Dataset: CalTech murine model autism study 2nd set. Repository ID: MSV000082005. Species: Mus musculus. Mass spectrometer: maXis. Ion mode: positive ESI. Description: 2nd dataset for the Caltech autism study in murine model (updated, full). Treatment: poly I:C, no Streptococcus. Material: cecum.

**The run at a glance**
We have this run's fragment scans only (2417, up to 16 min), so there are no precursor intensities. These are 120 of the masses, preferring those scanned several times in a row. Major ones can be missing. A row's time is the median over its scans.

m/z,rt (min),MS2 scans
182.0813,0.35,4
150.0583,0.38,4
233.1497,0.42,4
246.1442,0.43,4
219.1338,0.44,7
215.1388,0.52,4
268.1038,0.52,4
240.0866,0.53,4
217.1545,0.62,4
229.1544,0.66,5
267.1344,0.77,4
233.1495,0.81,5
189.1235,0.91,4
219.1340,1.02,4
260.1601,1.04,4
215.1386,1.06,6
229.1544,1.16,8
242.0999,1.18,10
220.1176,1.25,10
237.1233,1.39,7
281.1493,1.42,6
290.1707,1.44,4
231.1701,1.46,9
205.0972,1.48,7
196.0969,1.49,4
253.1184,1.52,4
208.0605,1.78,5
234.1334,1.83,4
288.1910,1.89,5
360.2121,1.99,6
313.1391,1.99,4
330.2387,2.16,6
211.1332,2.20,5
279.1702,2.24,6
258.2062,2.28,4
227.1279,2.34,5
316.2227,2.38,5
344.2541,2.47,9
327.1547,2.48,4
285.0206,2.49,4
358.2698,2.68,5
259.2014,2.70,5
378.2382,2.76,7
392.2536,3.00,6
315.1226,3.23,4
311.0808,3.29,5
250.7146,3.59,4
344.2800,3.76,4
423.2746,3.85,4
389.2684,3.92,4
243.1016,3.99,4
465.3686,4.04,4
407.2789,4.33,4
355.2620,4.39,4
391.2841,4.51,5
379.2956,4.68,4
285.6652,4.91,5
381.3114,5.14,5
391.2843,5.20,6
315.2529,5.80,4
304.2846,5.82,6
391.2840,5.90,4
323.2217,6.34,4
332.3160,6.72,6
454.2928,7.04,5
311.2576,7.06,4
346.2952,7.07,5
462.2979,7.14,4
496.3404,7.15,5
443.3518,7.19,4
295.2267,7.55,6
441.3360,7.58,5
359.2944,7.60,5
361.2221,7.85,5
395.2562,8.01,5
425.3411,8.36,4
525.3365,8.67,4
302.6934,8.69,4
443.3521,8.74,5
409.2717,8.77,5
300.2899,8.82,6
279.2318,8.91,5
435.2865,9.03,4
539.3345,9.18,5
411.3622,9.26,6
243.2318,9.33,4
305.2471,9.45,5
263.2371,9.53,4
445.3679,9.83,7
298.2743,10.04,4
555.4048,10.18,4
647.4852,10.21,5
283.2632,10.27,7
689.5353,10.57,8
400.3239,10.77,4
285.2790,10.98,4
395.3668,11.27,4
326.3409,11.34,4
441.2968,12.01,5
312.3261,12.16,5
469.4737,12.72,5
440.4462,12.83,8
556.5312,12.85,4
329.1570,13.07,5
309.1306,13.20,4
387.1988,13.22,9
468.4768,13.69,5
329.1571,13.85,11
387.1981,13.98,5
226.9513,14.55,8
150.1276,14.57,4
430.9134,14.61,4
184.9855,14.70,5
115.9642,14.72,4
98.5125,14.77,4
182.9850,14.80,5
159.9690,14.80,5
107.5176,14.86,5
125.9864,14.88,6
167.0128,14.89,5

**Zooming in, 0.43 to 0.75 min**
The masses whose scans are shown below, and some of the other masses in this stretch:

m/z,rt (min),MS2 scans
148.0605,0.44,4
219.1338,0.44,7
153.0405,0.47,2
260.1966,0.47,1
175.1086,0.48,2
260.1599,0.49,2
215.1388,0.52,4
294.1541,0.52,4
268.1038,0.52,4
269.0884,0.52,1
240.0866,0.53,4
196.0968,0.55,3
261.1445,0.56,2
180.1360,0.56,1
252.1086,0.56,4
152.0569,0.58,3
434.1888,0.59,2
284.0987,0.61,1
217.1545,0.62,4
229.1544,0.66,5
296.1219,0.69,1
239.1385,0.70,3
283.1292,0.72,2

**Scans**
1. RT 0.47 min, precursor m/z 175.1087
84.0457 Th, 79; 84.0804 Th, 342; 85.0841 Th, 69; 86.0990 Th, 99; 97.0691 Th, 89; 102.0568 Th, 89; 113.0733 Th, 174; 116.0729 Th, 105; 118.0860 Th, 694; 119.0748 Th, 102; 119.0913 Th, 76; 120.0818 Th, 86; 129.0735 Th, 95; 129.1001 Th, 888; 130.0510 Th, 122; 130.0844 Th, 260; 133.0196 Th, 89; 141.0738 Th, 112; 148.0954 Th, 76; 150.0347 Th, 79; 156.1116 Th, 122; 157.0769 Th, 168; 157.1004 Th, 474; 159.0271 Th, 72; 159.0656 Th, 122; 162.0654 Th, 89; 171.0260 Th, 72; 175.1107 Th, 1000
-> Mass differences fit C2H7N to 130.0510. By mass alone: 118.0860 C5H12NO2+, 84.0804 C5H10N+. Often a marker: 84.0804 (lysine or pipecolate immonium); isomers are possible. No formula scored well. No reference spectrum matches.

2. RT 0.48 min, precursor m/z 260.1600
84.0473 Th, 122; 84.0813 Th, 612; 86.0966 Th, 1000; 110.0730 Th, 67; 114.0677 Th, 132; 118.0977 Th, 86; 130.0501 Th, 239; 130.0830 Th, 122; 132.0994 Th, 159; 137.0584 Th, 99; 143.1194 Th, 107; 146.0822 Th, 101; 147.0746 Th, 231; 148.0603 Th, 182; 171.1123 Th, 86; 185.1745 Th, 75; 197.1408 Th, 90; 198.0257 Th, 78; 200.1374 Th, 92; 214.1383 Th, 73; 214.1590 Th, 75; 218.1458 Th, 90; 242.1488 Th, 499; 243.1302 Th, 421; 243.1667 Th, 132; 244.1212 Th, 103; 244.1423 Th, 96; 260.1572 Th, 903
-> Mass differences fit H2O to 242.1488. By mass alone: 130.0501 C5H8NO3+, 118.0977 C4H12N3O+, 86.0966 C5H12N+, 84.0813 C5H10N+. Often a marker: 86.0966 (leucine or isoleucine immonium), 84.0813 (lysine or pipecolate immonium); isomers are possible. No formula scored well. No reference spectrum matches.

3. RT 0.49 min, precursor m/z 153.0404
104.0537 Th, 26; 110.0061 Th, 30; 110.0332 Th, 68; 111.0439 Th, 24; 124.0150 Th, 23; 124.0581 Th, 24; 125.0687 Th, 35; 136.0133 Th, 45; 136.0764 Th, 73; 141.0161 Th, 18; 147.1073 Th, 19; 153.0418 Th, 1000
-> Ion formula probably C5H5N4O2+.

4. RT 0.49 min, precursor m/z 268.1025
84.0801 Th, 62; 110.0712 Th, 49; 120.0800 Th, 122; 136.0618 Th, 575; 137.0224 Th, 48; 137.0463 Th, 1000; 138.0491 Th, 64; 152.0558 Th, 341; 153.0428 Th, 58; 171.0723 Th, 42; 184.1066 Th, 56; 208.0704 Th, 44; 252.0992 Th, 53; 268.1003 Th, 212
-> [M+H]+ of C10H13N5O4, probably Adenosine, Nc1ncnc2c1ncn2C1OC(CO)C(O)C1O. Class: Purine nucleosides.
Possible structures for C10H13N5O4 [M+H]+ (probability): Adenosine, Nc1ncnc2c1ncn2C1OC(CO)C(O)C1O 0.82; something else 0.18
Peak formulas, by exact mass: 84.0801 C5H10N+ (loss of C5H4N4O4); 110.0712 C5H8N3+ (loss of C5H6N2O4); 120.0800 C8H10N+ (loss of C2H4N4O4); 136.0618 C5H6N5+ protonated adenine; 137.0463 C5H5N4O+ (loss of C5H9NO3); 152.0558 C5H6N5O+ (loss of C5H8O3)

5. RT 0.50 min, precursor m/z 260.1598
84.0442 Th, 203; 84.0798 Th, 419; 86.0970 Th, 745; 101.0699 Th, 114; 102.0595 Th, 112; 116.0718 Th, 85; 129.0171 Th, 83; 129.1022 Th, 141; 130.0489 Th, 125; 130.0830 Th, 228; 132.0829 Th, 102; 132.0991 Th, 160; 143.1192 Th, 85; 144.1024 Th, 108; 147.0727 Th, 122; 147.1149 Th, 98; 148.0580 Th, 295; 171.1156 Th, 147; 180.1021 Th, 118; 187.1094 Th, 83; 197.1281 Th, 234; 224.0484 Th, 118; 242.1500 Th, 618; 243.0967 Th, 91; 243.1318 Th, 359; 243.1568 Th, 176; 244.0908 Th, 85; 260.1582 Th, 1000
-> Mass differences fit H2O to 242.1500. By mass alone: 144.1024 C7H14NO2+, 129.1022 C6H13N2O+, 86.0970 C5H12N+, 84.0442 C4H6NO+. Often a marker: 86.0970 (leucine or isoleucine immonium), 84.0442 (glutamate or glutamine fragment); isomers are possible. No formula scored well. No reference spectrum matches.

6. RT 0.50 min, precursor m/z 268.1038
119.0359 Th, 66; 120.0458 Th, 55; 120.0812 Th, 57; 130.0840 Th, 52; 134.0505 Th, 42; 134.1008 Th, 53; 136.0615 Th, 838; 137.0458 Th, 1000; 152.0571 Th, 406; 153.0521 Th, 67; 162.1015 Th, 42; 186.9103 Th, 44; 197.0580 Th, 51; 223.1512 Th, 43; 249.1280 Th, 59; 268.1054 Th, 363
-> [M+H]+ of C10H13N5O4, probably Adenosine, Nc1ncnc2c1ncn2C1OC(CO)C(O)C1O. Class: Purine nucleosides.
Possible structures for C10H13N5O4 [M+H]+ (probability): Adenosine, Nc1ncnc2c1ncn2C1OC(CO)C(O)C1O 0.82; something else 0.18
Peak formulas, by exact mass: 119.0359 C5H3N4+ (loss of C5H11NO4); 120.0812 C8H10N+ (loss of C2H4N4O4); 136.0615 C5H6N5+ protonated adenine; 137.0458 C5H5N4O+ (loss of C5H9NO3); 152.0571 C5H6N5O+ (loss of C5H8O3); 268.1054 C10H14N5O4+ (precursor)

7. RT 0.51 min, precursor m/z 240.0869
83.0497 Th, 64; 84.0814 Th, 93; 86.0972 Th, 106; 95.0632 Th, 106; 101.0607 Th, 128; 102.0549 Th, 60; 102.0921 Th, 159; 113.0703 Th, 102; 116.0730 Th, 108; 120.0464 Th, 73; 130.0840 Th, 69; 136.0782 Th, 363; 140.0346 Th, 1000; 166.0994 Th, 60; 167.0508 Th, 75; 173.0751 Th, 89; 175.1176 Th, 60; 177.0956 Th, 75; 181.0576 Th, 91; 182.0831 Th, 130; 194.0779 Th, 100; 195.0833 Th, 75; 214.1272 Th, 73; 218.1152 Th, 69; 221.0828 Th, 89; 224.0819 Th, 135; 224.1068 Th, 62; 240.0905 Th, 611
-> By mass alone: 140.0346 C6H6NO3+, 102.0549 C4H8NO2+. No formula scored well. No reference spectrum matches.

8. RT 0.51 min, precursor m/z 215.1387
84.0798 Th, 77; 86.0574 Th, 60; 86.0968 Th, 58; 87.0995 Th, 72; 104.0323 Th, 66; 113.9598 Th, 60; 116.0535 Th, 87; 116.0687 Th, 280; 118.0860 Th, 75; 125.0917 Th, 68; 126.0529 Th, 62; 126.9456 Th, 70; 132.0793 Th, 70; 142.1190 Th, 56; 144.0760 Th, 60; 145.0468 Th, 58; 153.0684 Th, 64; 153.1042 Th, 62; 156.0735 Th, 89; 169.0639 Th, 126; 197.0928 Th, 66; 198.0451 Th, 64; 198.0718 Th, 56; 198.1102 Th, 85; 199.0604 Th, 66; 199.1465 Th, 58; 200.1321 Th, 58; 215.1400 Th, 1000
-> Ion formula probably C10H19N2O3+. A better scan would help confirm this.

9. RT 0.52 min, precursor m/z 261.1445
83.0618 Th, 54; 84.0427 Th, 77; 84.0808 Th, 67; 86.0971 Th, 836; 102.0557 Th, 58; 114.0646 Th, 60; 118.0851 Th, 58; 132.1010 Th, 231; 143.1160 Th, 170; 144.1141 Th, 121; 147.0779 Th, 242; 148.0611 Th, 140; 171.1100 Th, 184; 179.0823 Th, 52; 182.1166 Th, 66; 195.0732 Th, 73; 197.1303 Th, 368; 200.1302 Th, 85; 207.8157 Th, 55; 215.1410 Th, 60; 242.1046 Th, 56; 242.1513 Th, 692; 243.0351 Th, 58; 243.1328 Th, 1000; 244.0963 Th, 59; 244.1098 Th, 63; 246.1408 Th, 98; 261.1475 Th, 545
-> Mass differences fit C5H7NO3 to 132.1010. By mass alone: 84.0808 C5H10N+. No formula scored well. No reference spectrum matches.

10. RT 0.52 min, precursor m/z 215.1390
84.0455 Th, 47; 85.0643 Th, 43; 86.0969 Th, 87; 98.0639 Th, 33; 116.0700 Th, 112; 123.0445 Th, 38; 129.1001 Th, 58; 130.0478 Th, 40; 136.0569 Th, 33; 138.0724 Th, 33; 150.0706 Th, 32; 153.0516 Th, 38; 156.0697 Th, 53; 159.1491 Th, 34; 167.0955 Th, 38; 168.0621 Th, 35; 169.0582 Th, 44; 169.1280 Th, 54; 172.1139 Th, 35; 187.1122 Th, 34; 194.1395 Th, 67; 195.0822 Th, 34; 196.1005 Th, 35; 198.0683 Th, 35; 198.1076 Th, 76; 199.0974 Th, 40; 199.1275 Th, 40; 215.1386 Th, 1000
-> Likely formula C10H18N2O3 ([M+H]+, ion C10H19N2O3+).

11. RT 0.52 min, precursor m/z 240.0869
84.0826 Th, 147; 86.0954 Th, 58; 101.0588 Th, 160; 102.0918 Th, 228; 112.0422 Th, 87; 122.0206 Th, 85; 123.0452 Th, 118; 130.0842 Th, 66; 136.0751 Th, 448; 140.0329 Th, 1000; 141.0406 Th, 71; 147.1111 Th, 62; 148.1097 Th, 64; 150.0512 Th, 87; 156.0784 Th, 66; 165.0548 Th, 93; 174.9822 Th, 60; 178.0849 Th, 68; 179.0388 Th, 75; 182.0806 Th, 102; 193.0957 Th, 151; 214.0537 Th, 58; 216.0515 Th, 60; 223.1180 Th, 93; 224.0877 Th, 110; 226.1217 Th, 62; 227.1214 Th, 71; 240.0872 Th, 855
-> Ion formula probably C11H14NO5+. A better scan would help confirm this.

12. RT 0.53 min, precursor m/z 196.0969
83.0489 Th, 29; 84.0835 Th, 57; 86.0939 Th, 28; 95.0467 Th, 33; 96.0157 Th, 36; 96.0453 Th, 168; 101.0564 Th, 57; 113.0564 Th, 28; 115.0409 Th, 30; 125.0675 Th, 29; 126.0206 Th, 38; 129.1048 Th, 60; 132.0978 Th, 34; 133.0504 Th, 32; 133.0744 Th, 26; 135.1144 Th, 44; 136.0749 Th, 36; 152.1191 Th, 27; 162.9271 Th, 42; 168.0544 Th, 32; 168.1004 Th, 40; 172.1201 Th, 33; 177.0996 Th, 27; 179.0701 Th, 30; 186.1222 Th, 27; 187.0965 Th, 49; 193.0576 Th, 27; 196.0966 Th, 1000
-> Likely formula C10H13NO3 ([M+H]+, ion C10H14NO3+).

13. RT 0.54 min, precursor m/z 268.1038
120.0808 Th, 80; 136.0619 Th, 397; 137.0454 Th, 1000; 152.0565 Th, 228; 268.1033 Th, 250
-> [M+H]+ of C10H13N5O4, probably Adenosine, Nc1ncnc2c1ncn2C1OC(CO)C(O)C1O. Class: Purine nucleosides.
Possible structures for C10H13N5O4 [M+H]+ (probability): Adenosine, Nc1ncnc2c1ncn2C1OC(CO)C(O)C1O 0.76; something else 0.24
Peak formulas, by exact mass: 120.0808 C8H10N+ (loss of C2H4N4O4); 136.0619 C5H6N5+ protonated adenine; 137.0454 C5H5N4O+ (loss of C5H9NO3); 152.0565 C5H6N5O+ (loss of C5H8O3); 268.1033 C10H14N5O4+ (precursor)

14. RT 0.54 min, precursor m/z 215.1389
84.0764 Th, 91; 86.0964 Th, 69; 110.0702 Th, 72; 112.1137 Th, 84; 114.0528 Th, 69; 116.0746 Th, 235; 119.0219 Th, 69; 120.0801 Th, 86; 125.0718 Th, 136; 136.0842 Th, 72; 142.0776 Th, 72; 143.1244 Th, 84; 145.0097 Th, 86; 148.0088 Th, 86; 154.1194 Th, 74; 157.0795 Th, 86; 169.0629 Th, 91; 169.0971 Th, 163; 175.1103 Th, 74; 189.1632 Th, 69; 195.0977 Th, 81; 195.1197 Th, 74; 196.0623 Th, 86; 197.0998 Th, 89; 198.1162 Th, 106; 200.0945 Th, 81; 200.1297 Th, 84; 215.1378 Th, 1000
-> Ion formula probably C10H19N2O3+.

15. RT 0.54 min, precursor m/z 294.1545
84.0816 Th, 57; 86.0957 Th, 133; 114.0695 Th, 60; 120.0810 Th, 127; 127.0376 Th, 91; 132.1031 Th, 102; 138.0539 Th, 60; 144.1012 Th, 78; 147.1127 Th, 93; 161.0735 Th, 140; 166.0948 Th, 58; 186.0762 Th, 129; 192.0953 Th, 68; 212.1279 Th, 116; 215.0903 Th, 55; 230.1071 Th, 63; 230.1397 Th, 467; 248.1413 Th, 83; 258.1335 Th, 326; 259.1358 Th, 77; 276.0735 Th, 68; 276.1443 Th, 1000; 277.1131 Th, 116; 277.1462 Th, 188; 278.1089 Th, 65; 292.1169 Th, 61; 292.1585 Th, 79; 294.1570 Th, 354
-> Likely formula C12H23NO7 ([M+H]+, ion C12H24NO7+).
Peak formulas, by exact mass: 84.0816 C5H10N+; 86.0957 C5H12N+; 120.0810 C8H10N+; 144.1012 C7H14NO2+ (loss of C5H10O5); 212.1279 C11H18NO3+; 258.1335 C12H20NO5+ (loss of 2 H2O); 276.1443 C12H22NO6+ (loss of H2O); 294.1570 C12H24NO7+ (precursor)

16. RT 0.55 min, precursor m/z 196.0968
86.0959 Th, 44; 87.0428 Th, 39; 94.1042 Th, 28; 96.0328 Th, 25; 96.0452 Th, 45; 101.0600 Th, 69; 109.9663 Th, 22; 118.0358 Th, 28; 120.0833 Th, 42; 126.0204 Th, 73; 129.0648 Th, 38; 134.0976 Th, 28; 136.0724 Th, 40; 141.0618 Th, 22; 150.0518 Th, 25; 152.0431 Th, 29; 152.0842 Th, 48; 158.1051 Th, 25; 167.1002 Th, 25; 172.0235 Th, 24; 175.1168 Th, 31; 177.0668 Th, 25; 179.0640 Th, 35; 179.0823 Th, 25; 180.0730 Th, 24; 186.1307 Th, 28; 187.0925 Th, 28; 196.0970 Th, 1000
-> Ion formula probably C10H14NO3+.

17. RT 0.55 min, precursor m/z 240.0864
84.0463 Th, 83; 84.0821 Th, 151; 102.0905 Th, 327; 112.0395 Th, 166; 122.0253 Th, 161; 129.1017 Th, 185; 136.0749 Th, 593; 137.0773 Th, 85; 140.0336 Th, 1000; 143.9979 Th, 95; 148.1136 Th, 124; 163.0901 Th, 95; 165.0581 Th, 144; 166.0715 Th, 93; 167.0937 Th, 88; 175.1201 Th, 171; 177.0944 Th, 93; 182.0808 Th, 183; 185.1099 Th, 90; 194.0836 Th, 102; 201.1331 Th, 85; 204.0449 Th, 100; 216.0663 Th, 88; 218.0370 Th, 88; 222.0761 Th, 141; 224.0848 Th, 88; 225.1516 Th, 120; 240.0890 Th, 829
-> Mass differences fit H2O to 222.0761. By mass alone: 112.0395 C5H6NO2+. No formula scored well. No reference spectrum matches.

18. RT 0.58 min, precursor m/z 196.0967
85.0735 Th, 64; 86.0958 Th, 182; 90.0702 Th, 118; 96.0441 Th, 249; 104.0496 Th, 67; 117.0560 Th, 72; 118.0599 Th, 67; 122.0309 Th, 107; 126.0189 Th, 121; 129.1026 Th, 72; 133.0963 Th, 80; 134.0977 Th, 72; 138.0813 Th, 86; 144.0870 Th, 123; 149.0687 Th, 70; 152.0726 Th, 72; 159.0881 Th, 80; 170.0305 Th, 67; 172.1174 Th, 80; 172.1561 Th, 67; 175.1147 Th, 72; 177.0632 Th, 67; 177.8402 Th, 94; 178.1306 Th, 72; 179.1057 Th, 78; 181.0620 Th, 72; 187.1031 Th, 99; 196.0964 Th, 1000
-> Likely formula C10H13NO3 ([M+H]+, ion C10H14NO3+).

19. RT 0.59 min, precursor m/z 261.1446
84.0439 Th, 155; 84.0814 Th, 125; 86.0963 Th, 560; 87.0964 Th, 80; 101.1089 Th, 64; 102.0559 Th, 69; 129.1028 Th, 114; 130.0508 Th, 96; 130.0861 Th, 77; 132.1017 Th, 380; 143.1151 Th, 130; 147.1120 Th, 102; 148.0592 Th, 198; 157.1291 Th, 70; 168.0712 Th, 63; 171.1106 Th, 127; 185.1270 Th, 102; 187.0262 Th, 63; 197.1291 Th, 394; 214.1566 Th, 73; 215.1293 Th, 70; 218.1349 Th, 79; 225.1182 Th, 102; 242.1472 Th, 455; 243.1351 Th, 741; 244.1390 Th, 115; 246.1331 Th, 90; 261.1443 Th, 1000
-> Likely formula C11H20N2O5 ([M+H]+, ion C11H21N2O5+).

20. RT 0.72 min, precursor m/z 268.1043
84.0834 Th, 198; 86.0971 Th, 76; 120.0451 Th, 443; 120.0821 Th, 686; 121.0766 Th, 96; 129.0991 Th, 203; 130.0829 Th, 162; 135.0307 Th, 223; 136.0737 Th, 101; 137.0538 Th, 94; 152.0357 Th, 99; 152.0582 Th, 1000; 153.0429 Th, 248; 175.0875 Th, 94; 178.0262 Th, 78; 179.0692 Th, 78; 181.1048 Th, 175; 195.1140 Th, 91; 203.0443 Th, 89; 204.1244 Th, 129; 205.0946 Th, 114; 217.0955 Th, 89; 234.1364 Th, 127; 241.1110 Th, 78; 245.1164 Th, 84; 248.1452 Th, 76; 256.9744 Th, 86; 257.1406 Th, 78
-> [M+H]+ of C10H13N5O4, probably Adenosine, Nc1ncnc2c1ncn2C1OC(CO)C(O)C1O. Class: Purine nucleosides. A better scan would help confirm this.
Possible structures for C10H13N5O4 [M+H]+ (probability): Adenosine, Nc1ncnc2c1ncn2C1OC(CO)C(O)C1O 0.74; something else 0.26
Peak formulas, by exact mass: 120.0451 C7H6NO+ (loss of C3H8N4O3); 121.0766 C7H9N2+ (loss of C3H5N3O4); 135.0307 C5H3N4O+ (loss of C5H11NO3); 152.0582 C7H8N2O2+•; 153.0429 C7H7NO3+•

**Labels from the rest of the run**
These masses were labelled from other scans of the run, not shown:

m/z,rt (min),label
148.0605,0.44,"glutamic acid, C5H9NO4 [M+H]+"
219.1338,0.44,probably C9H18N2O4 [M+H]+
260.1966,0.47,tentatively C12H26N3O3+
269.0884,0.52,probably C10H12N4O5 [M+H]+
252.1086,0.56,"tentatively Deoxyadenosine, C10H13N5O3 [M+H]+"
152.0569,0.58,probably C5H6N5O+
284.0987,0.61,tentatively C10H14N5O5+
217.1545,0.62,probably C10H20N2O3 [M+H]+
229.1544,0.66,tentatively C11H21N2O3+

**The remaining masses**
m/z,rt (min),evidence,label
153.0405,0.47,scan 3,tentatively C5H5N4O2+
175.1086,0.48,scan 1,unknown
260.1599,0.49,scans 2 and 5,unknown
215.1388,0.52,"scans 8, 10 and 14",probably C10H18N2O3 [M+H]+
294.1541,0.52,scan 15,probably C12H23NO7 [M+H]+
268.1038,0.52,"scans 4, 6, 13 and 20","likely Adenosine, C10H13N5O4 [M+H]+"
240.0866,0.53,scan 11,tentatively C11H14NO5+
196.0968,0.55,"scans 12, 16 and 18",probably C10H13NO3 [M+H]+
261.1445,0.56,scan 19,probably C11H20N2O5 [M+H]+
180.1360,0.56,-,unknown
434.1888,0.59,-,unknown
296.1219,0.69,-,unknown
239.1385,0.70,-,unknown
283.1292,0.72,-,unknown